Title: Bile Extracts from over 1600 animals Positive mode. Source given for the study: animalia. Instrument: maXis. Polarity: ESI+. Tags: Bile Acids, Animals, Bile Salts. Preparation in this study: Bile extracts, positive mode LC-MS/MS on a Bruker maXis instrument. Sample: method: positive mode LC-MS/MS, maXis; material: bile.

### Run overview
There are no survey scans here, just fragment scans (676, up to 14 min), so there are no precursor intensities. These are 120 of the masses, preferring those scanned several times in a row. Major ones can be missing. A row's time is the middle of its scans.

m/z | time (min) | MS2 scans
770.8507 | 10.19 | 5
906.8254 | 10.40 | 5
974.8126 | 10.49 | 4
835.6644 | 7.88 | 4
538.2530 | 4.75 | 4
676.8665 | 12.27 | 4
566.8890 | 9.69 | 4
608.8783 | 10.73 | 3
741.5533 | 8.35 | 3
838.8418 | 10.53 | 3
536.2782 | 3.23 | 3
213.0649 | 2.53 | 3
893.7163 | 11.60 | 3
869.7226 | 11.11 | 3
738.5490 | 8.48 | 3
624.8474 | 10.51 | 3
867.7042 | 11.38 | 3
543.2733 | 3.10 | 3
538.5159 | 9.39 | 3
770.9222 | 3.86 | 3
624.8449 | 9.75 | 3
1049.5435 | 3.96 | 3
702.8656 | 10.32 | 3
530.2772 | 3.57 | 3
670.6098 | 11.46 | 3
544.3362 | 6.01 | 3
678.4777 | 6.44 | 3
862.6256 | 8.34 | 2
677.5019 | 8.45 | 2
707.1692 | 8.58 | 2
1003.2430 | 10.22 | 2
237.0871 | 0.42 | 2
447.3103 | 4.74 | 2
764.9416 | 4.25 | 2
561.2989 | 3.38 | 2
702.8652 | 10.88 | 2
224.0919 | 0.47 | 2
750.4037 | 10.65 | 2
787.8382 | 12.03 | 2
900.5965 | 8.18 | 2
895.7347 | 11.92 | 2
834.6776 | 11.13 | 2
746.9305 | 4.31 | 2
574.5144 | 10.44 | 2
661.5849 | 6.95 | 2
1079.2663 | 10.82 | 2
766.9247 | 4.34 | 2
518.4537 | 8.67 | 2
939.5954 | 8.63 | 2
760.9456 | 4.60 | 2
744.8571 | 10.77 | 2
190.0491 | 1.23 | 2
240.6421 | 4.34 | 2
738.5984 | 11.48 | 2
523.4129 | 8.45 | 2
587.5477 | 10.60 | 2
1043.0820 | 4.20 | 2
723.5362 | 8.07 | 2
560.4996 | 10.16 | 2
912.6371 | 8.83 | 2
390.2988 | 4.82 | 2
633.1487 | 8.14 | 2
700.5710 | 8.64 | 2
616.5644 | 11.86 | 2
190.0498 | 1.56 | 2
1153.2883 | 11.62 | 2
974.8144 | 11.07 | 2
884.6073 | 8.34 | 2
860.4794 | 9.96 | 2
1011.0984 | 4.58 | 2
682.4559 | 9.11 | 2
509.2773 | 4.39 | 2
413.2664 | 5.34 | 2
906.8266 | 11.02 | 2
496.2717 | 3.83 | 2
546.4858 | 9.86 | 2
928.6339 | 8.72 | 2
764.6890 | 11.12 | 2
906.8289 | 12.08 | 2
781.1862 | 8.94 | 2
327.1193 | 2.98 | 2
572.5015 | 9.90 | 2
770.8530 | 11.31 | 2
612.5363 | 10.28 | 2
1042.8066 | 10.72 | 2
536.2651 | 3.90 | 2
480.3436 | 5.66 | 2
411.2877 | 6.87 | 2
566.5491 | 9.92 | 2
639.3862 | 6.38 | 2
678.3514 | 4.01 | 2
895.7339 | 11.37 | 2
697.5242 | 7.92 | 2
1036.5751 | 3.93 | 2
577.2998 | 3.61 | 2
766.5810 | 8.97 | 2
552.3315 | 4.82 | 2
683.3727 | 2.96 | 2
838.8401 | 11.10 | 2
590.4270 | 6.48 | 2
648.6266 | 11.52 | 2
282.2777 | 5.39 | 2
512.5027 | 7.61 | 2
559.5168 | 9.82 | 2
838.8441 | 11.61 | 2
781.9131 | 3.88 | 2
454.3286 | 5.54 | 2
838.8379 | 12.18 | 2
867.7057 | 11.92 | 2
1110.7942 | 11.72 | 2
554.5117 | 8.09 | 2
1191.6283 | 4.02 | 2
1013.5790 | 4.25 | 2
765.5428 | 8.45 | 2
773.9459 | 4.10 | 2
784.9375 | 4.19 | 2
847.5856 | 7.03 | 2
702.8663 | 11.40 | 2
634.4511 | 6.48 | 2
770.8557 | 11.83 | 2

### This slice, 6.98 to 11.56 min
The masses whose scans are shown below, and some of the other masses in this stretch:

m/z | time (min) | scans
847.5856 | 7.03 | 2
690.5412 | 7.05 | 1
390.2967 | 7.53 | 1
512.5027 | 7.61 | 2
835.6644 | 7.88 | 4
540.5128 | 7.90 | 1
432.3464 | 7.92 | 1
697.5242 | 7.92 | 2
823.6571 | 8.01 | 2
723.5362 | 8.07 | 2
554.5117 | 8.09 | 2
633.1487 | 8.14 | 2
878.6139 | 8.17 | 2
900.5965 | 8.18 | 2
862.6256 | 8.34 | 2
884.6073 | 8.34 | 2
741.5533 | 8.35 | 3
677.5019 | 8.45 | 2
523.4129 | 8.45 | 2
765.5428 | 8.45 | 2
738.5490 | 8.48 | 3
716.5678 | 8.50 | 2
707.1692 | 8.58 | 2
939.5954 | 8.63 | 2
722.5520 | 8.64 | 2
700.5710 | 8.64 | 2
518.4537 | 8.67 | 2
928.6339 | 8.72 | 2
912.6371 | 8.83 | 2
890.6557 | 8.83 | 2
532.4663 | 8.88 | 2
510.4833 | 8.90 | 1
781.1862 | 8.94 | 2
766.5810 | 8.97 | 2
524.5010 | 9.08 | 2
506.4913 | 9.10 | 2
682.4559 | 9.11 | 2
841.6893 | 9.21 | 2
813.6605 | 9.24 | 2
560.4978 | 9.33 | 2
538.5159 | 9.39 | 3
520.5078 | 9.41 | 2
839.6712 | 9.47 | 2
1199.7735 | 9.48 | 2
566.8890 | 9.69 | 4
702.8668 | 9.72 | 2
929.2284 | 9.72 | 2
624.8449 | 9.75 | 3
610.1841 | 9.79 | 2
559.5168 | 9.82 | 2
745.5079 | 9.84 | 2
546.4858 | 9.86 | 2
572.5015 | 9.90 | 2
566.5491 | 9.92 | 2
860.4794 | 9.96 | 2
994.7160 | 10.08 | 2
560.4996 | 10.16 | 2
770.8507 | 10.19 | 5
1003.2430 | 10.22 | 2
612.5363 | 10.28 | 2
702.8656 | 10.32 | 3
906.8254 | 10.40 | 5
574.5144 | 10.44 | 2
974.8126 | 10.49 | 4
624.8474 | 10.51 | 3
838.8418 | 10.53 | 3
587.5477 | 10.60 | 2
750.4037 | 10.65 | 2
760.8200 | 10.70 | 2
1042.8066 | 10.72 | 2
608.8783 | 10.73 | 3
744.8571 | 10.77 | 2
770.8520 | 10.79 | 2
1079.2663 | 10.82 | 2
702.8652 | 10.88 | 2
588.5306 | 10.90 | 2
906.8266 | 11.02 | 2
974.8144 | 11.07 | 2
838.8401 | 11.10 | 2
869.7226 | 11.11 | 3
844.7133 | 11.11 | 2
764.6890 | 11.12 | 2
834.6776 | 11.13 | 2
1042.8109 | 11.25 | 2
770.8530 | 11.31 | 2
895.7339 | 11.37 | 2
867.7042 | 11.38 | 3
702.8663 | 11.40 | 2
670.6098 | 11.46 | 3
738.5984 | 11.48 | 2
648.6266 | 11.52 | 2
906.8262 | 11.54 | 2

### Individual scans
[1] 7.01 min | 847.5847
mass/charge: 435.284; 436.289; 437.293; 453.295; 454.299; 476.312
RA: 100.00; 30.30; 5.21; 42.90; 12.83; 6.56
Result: The ion is C54H80NaO6+.
Fragment ions: 435.284 C27H40NaO3+; 453.295 C27H42NaO4+

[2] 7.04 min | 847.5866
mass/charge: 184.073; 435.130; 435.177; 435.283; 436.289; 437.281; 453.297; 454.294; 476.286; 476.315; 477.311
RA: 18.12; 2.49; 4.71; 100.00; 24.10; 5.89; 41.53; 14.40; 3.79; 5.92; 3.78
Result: The ion is C54H80NaO6+.
Fragment ions: 435.283 C27H40NaO3+

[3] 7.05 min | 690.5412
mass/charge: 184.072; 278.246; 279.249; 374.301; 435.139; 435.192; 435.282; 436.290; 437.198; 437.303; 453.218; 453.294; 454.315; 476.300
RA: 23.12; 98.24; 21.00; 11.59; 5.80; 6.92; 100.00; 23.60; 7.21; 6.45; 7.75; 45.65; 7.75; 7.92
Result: Tentative composition C38H77NO7P+. Likely class: Glycerophospholipids.
Fragment ions: 184.072 C5H15NO4P+; 278.246 C18H32NO+; 437.303 C22H46O6P+; 453.294 C22H46O7P+

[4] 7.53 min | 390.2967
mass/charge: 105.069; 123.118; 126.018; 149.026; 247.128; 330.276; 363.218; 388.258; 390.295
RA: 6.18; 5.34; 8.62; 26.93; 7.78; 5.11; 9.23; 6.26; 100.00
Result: Losses from the precursor: C2H4O2 to 330.276. By mass alone: 126.018 C5H4NO3+, 105.069 C8H9+. Formula: undetermined. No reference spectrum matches.

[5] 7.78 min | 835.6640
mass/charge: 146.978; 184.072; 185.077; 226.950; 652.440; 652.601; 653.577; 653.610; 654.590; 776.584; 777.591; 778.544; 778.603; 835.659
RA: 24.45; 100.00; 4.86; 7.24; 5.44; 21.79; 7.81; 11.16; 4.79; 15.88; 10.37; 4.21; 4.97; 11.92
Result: The ion is C47H93N2NaO6P+. Likely class: Sphingolipids.
Fragment ions: 778.603 C44H86NNaO6P+; 835.659 C47H93N2NaO6P+ (precursor)

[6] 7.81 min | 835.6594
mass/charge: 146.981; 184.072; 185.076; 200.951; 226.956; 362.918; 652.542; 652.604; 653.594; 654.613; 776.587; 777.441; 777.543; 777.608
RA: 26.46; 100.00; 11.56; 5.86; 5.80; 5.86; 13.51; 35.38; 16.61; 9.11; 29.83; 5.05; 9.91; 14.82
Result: The ion is C47H93N2NaO6P+. Likely class: Sphingolipids.
Fragment ions: 776.587 C44H84NNaO6P+; 777.608 C45H87NaO6P+

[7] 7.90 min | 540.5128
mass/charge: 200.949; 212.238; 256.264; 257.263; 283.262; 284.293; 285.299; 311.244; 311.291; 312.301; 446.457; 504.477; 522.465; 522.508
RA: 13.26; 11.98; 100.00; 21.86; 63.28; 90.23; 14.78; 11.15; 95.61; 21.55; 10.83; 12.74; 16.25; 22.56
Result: Tentative composition C37H66NO+.

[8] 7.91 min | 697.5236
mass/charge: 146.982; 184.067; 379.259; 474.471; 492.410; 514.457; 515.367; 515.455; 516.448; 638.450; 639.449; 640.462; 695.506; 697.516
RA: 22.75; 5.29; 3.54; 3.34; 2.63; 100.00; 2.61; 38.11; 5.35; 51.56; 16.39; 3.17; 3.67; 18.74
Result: C37H75N2NaO6P+; most likely C37H75N2O6P as [M+Na]+. No structure assigned.
Fragment ions: 146.982 C2H5NaO4P+; 638.450 C34H66NNaO6P+; 639.449 C33H65N2NaO6P+; 697.516 C37H75N2NaO6P+ (precursor)

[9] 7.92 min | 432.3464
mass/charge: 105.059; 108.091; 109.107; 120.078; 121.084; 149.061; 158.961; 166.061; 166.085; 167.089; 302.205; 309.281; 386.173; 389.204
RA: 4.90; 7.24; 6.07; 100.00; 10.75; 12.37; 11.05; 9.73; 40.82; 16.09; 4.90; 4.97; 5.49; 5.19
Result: The ion is C27H46NO3+.
Fragment ions: 166.085 C9H12NO2+

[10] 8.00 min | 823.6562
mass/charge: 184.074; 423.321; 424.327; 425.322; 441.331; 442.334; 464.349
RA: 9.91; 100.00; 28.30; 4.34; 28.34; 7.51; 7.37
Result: The ion is C54H88NaO4+. Likely class: Steroids and steroid derivatives.
Fragment ions: 423.321 C27H44NaO2+; 441.331 C27H46NaO3+

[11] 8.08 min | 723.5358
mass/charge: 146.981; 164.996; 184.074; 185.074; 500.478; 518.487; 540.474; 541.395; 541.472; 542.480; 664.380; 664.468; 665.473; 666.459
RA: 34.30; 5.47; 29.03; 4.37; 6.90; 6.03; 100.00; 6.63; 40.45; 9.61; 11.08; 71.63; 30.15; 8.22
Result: C39H77N2NaO6P+; most likely C39H77N2O6P as [M+Na]+. No structure assigned. Likely class: Sphingolipids.
Fragment ions: 146.981 C2H5NaO4P+; 518.487 C32H65NNaO2+; 541.395 C29H59NaO5P+; 664.468 C36H68NNaO6P+

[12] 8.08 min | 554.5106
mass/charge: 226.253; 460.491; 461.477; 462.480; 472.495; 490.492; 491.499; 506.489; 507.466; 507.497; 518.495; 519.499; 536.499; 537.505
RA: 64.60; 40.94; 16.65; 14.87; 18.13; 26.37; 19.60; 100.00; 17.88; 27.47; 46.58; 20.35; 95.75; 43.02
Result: C34H68NO4+; most likely C34H67NO4 as [M+H]+. No structure assigned. Likely class: Sphingolipids.
Fragment ions: 226.253 C15H32N+; 506.489 C33H64NO2+; 518.495 C34H64NO2+; 536.499 C34H66NO3+

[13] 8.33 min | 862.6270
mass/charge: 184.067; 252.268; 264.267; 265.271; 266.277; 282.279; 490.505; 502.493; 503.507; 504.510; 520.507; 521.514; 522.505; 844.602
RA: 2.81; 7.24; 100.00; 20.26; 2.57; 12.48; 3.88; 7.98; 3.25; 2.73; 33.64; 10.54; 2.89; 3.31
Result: C46H87NO13, seen as [M+H]+: Hex2Cer 18:1;O2/16:0. Belongs to dihexosylceramide.
Fragment ions: 252.268 C17H34N+; 264.267 C18H34N+; 282.279 C18H36NO+; 520.507 C34H66NO2+

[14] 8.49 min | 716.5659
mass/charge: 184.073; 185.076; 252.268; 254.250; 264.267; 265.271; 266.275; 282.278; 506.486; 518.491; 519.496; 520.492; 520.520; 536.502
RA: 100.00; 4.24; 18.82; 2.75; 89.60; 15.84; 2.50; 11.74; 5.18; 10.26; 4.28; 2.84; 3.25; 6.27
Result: Formula C40H77NO9 ([M+H]+), rings plus double bonds: 3. No structure assigned.
Fragment ions: 252.268 C17H34N+; 264.267 C18H34N+; 282.278 C18H36NO+; 518.491 C34H64NO2+; 536.502 C34H66NO3+

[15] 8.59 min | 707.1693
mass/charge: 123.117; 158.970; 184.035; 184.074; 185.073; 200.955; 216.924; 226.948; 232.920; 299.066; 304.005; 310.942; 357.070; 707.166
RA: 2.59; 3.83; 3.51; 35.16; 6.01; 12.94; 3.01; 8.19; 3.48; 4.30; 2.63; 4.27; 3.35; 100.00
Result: Reads as siloxane background ion. A better scan would help confirm this.

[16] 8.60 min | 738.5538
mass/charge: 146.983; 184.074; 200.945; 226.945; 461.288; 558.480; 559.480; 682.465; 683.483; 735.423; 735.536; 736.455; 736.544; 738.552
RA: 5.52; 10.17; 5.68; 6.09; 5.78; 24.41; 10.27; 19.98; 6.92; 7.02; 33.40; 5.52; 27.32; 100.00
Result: Comes out with scan 14, and together they fit one molecule, C40H77NO9, as [M+H]+ there and [M+Na]+ here. Without that clue: Tentative composition C41H77N3O6P+. Another ion of the same compound would help confirm this.

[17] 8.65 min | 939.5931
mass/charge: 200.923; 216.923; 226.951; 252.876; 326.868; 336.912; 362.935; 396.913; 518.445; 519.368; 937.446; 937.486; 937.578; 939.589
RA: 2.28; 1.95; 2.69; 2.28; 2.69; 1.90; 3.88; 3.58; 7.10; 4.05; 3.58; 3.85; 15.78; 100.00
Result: Tentative composition C51H88O13P+. A better scan would help confirm this.

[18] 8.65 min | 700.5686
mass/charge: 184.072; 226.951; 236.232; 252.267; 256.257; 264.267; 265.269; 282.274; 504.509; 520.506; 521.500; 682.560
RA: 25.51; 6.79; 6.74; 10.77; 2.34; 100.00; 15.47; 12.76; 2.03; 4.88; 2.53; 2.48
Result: HexCer 18:1;O2/16:0, C40H77NO8, [M+H]+; hexosylceramide by its class-specific fragments.
Fragment ions: 252.267 C17H34N+; 264.267 C18H34N+; 520.506 C34H66NO2+

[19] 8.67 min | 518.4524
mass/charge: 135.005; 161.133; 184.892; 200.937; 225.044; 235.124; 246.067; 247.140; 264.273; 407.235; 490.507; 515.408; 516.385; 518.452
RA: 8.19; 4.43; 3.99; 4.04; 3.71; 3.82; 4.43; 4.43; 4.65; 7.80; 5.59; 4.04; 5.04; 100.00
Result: The ion is C31H61NNaO3+. Another ion of the same compound would help confirm this.

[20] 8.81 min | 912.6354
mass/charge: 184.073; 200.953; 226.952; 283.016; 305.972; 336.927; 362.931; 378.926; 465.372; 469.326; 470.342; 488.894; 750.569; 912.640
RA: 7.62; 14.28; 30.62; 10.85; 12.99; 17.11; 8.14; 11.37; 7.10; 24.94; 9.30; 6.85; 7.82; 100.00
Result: Tentative composition C48H91NNaO13+. Another ion of the same compound would help confirm this.

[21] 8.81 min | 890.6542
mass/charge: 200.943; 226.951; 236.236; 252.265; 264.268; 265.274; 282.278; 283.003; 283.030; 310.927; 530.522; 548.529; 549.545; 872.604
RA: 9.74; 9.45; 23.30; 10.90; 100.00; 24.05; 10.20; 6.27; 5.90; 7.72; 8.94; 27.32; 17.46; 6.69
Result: [M+H]+ of Hex2Cer 36:1;O2, C48H91NO13.
Fragment ions: 236.236 C16H30N+; 264.268 C18H34N+; 282.278 C18H36NO+; 283.030 C8H11O11+

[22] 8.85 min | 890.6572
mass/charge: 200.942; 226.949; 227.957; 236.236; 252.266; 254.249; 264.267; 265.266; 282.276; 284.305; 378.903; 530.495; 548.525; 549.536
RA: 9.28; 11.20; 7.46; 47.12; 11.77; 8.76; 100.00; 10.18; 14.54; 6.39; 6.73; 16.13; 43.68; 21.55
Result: Probably Hex2Cer 36:1;O2, C48H91NO13, as [M+H]+.
Fragment ions: 236.236 C16H30N+; 252.266 C17H34N+; 264.267 C18H34N+; 282.276 C18H36NO+; 530.495 C35H64NO2+

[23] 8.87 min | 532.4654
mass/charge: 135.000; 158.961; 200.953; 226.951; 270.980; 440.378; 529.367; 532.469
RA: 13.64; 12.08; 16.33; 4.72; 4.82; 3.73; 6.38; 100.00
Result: The ion is C32H63NNaO3+. Another ion of the same compound would help confirm this.

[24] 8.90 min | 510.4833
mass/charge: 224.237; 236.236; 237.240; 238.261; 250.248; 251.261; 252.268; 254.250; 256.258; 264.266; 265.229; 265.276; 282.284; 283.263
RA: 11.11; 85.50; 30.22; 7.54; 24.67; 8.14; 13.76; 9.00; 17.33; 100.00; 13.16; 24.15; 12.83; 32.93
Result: A weak lead: Cer 32:1;O2, C32H63NO3, [M+H]+.
Fragment ions: 224.237 C15H30N+; 236.236 C16H30N+; 252.268 C17H34N+; 264.266 C18H34N+; 283.263 C18H35O2+

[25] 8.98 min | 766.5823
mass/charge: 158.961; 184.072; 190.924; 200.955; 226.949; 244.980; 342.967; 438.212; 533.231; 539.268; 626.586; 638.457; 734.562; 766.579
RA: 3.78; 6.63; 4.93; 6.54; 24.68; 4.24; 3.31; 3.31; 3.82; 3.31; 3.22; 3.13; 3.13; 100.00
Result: Tentative composition C42H81NNaO9+. Another ion of the same compound would help confirm this.

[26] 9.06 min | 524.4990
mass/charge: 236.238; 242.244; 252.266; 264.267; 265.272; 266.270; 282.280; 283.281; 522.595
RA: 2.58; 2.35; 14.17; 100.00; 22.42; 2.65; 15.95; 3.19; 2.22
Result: Ranked ion formulas (unconfirmed): C33H66NO3+ 0.23. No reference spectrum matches.

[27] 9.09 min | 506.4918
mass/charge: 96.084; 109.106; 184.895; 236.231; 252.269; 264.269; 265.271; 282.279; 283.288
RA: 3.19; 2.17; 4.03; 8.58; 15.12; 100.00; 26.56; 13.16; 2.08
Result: ceramide; Cer 18:1;O2/15:0; C33H65NO3; [M+H-H2O]+.
Fragment ions: 252.269 C17H34N+; 264.269 C18H34N+; 282.279 C18H36NO+

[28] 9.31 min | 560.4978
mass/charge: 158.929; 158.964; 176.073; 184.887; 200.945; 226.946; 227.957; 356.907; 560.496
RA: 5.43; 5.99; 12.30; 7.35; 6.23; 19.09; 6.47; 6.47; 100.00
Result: Reads as inorganic or metal-containing ion. A better scan would help confirm this.

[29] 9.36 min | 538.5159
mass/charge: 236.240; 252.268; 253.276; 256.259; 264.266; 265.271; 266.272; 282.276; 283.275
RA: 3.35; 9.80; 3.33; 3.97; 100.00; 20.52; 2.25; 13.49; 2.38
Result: ceramide; Cer 18:1;O2/16:0; C34H67NO3; [M+H]+. Double-bond positions are not determined.
Fragment ions: 252.268 C17H34N+; 264.266 C18H34N+

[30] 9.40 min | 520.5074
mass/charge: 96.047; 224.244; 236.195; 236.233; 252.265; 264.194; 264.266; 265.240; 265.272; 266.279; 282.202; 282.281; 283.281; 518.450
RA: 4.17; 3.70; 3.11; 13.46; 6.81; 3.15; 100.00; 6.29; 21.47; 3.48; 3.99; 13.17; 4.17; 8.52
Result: ceramide; Cer 18:1;O2/16:0; C34H67NO3; [M+H-H2O]+. Double-bond positions are not determined.
Fragment ions: 264.266 C18H34N+

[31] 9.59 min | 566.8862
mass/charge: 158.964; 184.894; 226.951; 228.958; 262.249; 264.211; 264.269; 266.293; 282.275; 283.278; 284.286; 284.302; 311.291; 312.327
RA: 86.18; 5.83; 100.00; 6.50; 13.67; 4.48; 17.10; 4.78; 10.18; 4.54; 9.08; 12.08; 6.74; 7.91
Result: Reads as salt cluster ion. A better scan would help confirm this.

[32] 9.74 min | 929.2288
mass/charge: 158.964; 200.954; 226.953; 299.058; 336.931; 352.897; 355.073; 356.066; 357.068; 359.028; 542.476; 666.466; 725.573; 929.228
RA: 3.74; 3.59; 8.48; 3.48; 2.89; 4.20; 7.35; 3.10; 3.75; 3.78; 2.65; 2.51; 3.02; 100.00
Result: Reads as siloxane background ion. A better scan would help confirm this.

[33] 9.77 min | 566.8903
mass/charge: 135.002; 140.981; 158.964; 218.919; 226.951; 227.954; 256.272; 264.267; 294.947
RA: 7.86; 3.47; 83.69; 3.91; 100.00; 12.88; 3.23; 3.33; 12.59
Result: Reads as salt cluster ion.

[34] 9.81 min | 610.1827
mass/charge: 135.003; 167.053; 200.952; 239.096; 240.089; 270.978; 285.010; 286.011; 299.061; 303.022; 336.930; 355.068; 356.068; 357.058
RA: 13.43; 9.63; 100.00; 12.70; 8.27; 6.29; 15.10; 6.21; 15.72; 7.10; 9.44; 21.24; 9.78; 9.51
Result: Reads as siloxane background ion. A better scan would help confirm this.

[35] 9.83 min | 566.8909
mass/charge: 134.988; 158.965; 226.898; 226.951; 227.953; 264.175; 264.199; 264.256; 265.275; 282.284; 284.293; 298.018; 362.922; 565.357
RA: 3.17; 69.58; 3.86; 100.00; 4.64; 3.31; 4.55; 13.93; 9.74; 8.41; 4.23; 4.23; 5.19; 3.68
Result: Reads as salt cluster ion.

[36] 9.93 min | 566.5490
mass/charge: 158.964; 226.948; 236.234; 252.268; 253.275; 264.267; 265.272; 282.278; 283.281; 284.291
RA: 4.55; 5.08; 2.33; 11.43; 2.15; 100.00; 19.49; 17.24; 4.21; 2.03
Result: ceramide; Cer 18:1;O2/18:0; C36H71NO3; [M+H]+. Double-bond positions are not determined.
Fragment ions: 252.268 C17H34N+; 264.267 C18H34N+; 282.278 C18H36NO+

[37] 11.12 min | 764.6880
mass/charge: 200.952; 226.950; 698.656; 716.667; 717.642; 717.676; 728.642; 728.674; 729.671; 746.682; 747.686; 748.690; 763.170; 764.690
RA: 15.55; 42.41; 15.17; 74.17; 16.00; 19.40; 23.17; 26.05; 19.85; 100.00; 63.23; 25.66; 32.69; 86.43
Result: A weak lead: Cer 51:7;O2, C51H89NO3, [M+H]+.
Fragment ions: 698.656 C50H84N+; 716.667 C50H86NO+; 717.642 C49H83NO2+•; 717.676 C50H87NO+•; 728.642 C51H84O2+•; 729.671 C51H87NO+•; 746.682 C51H88NO2+; 747.686 C51H89NO2+•; 764.690 C51H90NO3+ (precursor)

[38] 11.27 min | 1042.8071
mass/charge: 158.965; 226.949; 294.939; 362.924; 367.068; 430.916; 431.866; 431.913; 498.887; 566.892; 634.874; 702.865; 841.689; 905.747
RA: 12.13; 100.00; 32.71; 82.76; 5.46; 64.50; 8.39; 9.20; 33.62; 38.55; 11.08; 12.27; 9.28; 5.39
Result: Reads as salt cluster ion.

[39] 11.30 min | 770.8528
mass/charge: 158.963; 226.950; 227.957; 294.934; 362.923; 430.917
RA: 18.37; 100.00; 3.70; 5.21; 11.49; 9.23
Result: Reads as salt cluster ion. A better scan would help confirm this.

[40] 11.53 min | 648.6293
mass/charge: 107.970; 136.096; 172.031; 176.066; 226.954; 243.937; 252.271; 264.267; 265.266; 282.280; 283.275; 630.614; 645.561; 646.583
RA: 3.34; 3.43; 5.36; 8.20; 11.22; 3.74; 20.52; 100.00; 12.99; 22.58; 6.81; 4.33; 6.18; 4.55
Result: Level 3: Cer 18:1;O2/24:1 | C42H81NO3 | [M+H]+.
Fragment ions: 264.267 C18H34N+; 630.614 C42H80NO2+

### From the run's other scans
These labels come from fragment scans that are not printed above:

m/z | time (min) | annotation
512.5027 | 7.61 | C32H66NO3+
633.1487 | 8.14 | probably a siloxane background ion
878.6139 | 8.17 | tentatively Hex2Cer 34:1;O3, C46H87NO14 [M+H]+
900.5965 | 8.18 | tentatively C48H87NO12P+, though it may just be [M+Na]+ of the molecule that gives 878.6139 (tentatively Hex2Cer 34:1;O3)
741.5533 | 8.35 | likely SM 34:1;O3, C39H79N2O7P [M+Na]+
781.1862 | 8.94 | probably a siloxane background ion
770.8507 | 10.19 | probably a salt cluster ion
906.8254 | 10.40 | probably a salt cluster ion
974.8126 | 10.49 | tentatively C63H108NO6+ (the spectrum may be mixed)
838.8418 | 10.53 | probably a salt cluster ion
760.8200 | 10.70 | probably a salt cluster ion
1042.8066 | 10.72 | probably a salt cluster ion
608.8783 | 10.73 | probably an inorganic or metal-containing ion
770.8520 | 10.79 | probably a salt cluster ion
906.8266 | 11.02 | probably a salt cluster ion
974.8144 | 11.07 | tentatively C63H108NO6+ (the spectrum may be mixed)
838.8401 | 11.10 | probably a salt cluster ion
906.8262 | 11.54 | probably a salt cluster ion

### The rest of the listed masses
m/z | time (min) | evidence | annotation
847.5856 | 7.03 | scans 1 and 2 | C54H80NaO6+
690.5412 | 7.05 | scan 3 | tentatively C38H77NO7P+
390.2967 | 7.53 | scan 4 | not assigned
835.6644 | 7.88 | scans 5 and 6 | C47H93N2NaO6P+
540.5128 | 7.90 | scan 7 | tentatively C37H66NO+
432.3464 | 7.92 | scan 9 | C27H46NO3+
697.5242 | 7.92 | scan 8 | probably C37H75N2O6P [M+Na]+
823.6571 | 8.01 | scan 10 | C54H88NaO4+
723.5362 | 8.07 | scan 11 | probably C39H77N2O6P [M+Na]+
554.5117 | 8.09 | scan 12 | probably C34H67NO4 [M+H]+
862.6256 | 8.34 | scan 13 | putatively Hex2Cer 18:1;O2/16:0, C46H87NO13 [M+H]+
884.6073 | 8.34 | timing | probably [M+Na]+ of the molecule that gives 862.6256 (putatively Hex2Cer 18:1;O2/16:0)
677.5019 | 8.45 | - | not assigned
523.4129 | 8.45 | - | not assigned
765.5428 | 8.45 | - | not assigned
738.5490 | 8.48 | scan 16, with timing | tentatively C41H77N3O6P+, though it may just be [M+Na]+ of the molecule that gives 716.5678 (C40H77NO9)
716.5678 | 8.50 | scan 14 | probably C40H77NO9 [M+H]+
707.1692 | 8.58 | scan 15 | probably a siloxane background ion
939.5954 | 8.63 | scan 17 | tentatively C51H88O13P+
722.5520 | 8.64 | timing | probably [M+Na]+ of the molecule that gives 700.5710 (HexCer 18:1;O2/16:0)
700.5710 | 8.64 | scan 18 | HexCer 18:1;O2/16:0, C40H77NO8 [M+H]+
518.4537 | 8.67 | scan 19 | probably C31H61NNaO3+
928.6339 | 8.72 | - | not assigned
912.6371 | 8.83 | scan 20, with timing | probably [M+Na]+ of the molecule that gives 890.6557 (Hex2Cer 36:1;O2)
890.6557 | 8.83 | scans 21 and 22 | Hex2Cer 36:1;O2, C48H91NO13 [M+H]+
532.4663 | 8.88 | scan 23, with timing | probably [M+Na]+ of the molecule that gives 510.4833 (tentatively Cer 32:1;O2)
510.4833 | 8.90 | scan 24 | tentatively Cer 32:1;O2, C32H63NO3 [M+H]+
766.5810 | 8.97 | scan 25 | tentatively C42H81NNaO9+
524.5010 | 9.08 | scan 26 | not assigned
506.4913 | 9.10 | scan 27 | Cer 18:1;O2/15:0, C33H65NO3 [M+H-H2O]+
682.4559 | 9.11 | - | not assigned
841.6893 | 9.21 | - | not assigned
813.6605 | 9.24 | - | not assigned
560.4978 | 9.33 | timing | probably [M+Na]+ of the molecule that gives 538.5159 (Cer 18:1;O2/16:0)
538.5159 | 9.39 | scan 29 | Cer 18:1;O2/16:0, C34H67NO3 [M+H]+
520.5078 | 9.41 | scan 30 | Cer 18:1;O2/16:0, C34H67NO3 [M+H-H2O]+
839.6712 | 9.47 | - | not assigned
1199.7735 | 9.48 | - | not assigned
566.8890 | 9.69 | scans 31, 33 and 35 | probably a salt cluster ion
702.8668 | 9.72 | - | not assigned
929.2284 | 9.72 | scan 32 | probably a siloxane background ion
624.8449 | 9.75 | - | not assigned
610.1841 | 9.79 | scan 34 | probably a siloxane background ion
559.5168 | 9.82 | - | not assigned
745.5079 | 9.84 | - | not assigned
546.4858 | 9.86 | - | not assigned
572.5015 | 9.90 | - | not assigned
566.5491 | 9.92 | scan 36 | Cer 18:1;O2/18:0, C36H71NO3 [M+H]+
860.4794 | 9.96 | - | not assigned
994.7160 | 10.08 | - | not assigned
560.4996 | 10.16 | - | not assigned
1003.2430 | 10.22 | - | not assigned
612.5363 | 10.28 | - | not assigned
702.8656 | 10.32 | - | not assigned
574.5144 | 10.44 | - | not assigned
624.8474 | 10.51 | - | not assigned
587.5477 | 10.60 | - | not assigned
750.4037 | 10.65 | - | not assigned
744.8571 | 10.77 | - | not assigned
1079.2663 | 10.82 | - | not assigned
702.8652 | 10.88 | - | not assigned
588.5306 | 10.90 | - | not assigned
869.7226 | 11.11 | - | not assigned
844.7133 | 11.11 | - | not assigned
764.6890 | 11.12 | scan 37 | tentatively Cer 51:7;O2, C51H89NO3 [M+H]+
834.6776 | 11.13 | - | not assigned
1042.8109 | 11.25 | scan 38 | probably a salt cluster ion
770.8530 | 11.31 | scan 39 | probably a salt cluster ion
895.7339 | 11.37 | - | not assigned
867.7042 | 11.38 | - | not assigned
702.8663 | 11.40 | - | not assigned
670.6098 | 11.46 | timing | probably [M+Na]+ of the molecule that gives 648.6266 (Cer 18:1;O2/24:1)
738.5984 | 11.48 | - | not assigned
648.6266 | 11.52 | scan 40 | Cer 18:1;O2/24:1, C42H81NO3 [M+H]+

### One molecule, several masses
- At 8.34 min, 2 masses probably come from one molecule, putatively Hex2Cer 18:1;O2/16:0 (C46H87NO13): 862.6256 [M+H]+ and 884.6073 [M+Na]+.
- At 8.64 min, 2 masses probably come from one molecule, HexCer 18:1;O2/16:0 (C40H77NO8): 700.5710 [M+H]+ and 722.5520 [M+Na]+.
- At 8.83 min, 2 masses probably come from one molecule, Hex2Cer 36:1;O2 (C48H91NO13): 890.6557 [M+H]+ and 912.6371 [M+Na]+.
- At 8.90 min, 2 masses probably come from one molecule, tentatively Cer 32:1;O2 (C32H63NO3): 510.4833 [M+H]+ and 532.4663 [M+Na]+.
- At 9.39 min, 2 masses probably come from one molecule, Cer 18:1;O2/16:0 (C34H67NO3): 538.5159 [M+H]+ and 560.4978 [M+Na]+.
- At 11.52 min, 2 masses probably come from one molecule, Cer 18:1;O2/24:1 (C42H81NO3): 648.6266 [M+H]+ and 670.6098 [M+Na]+.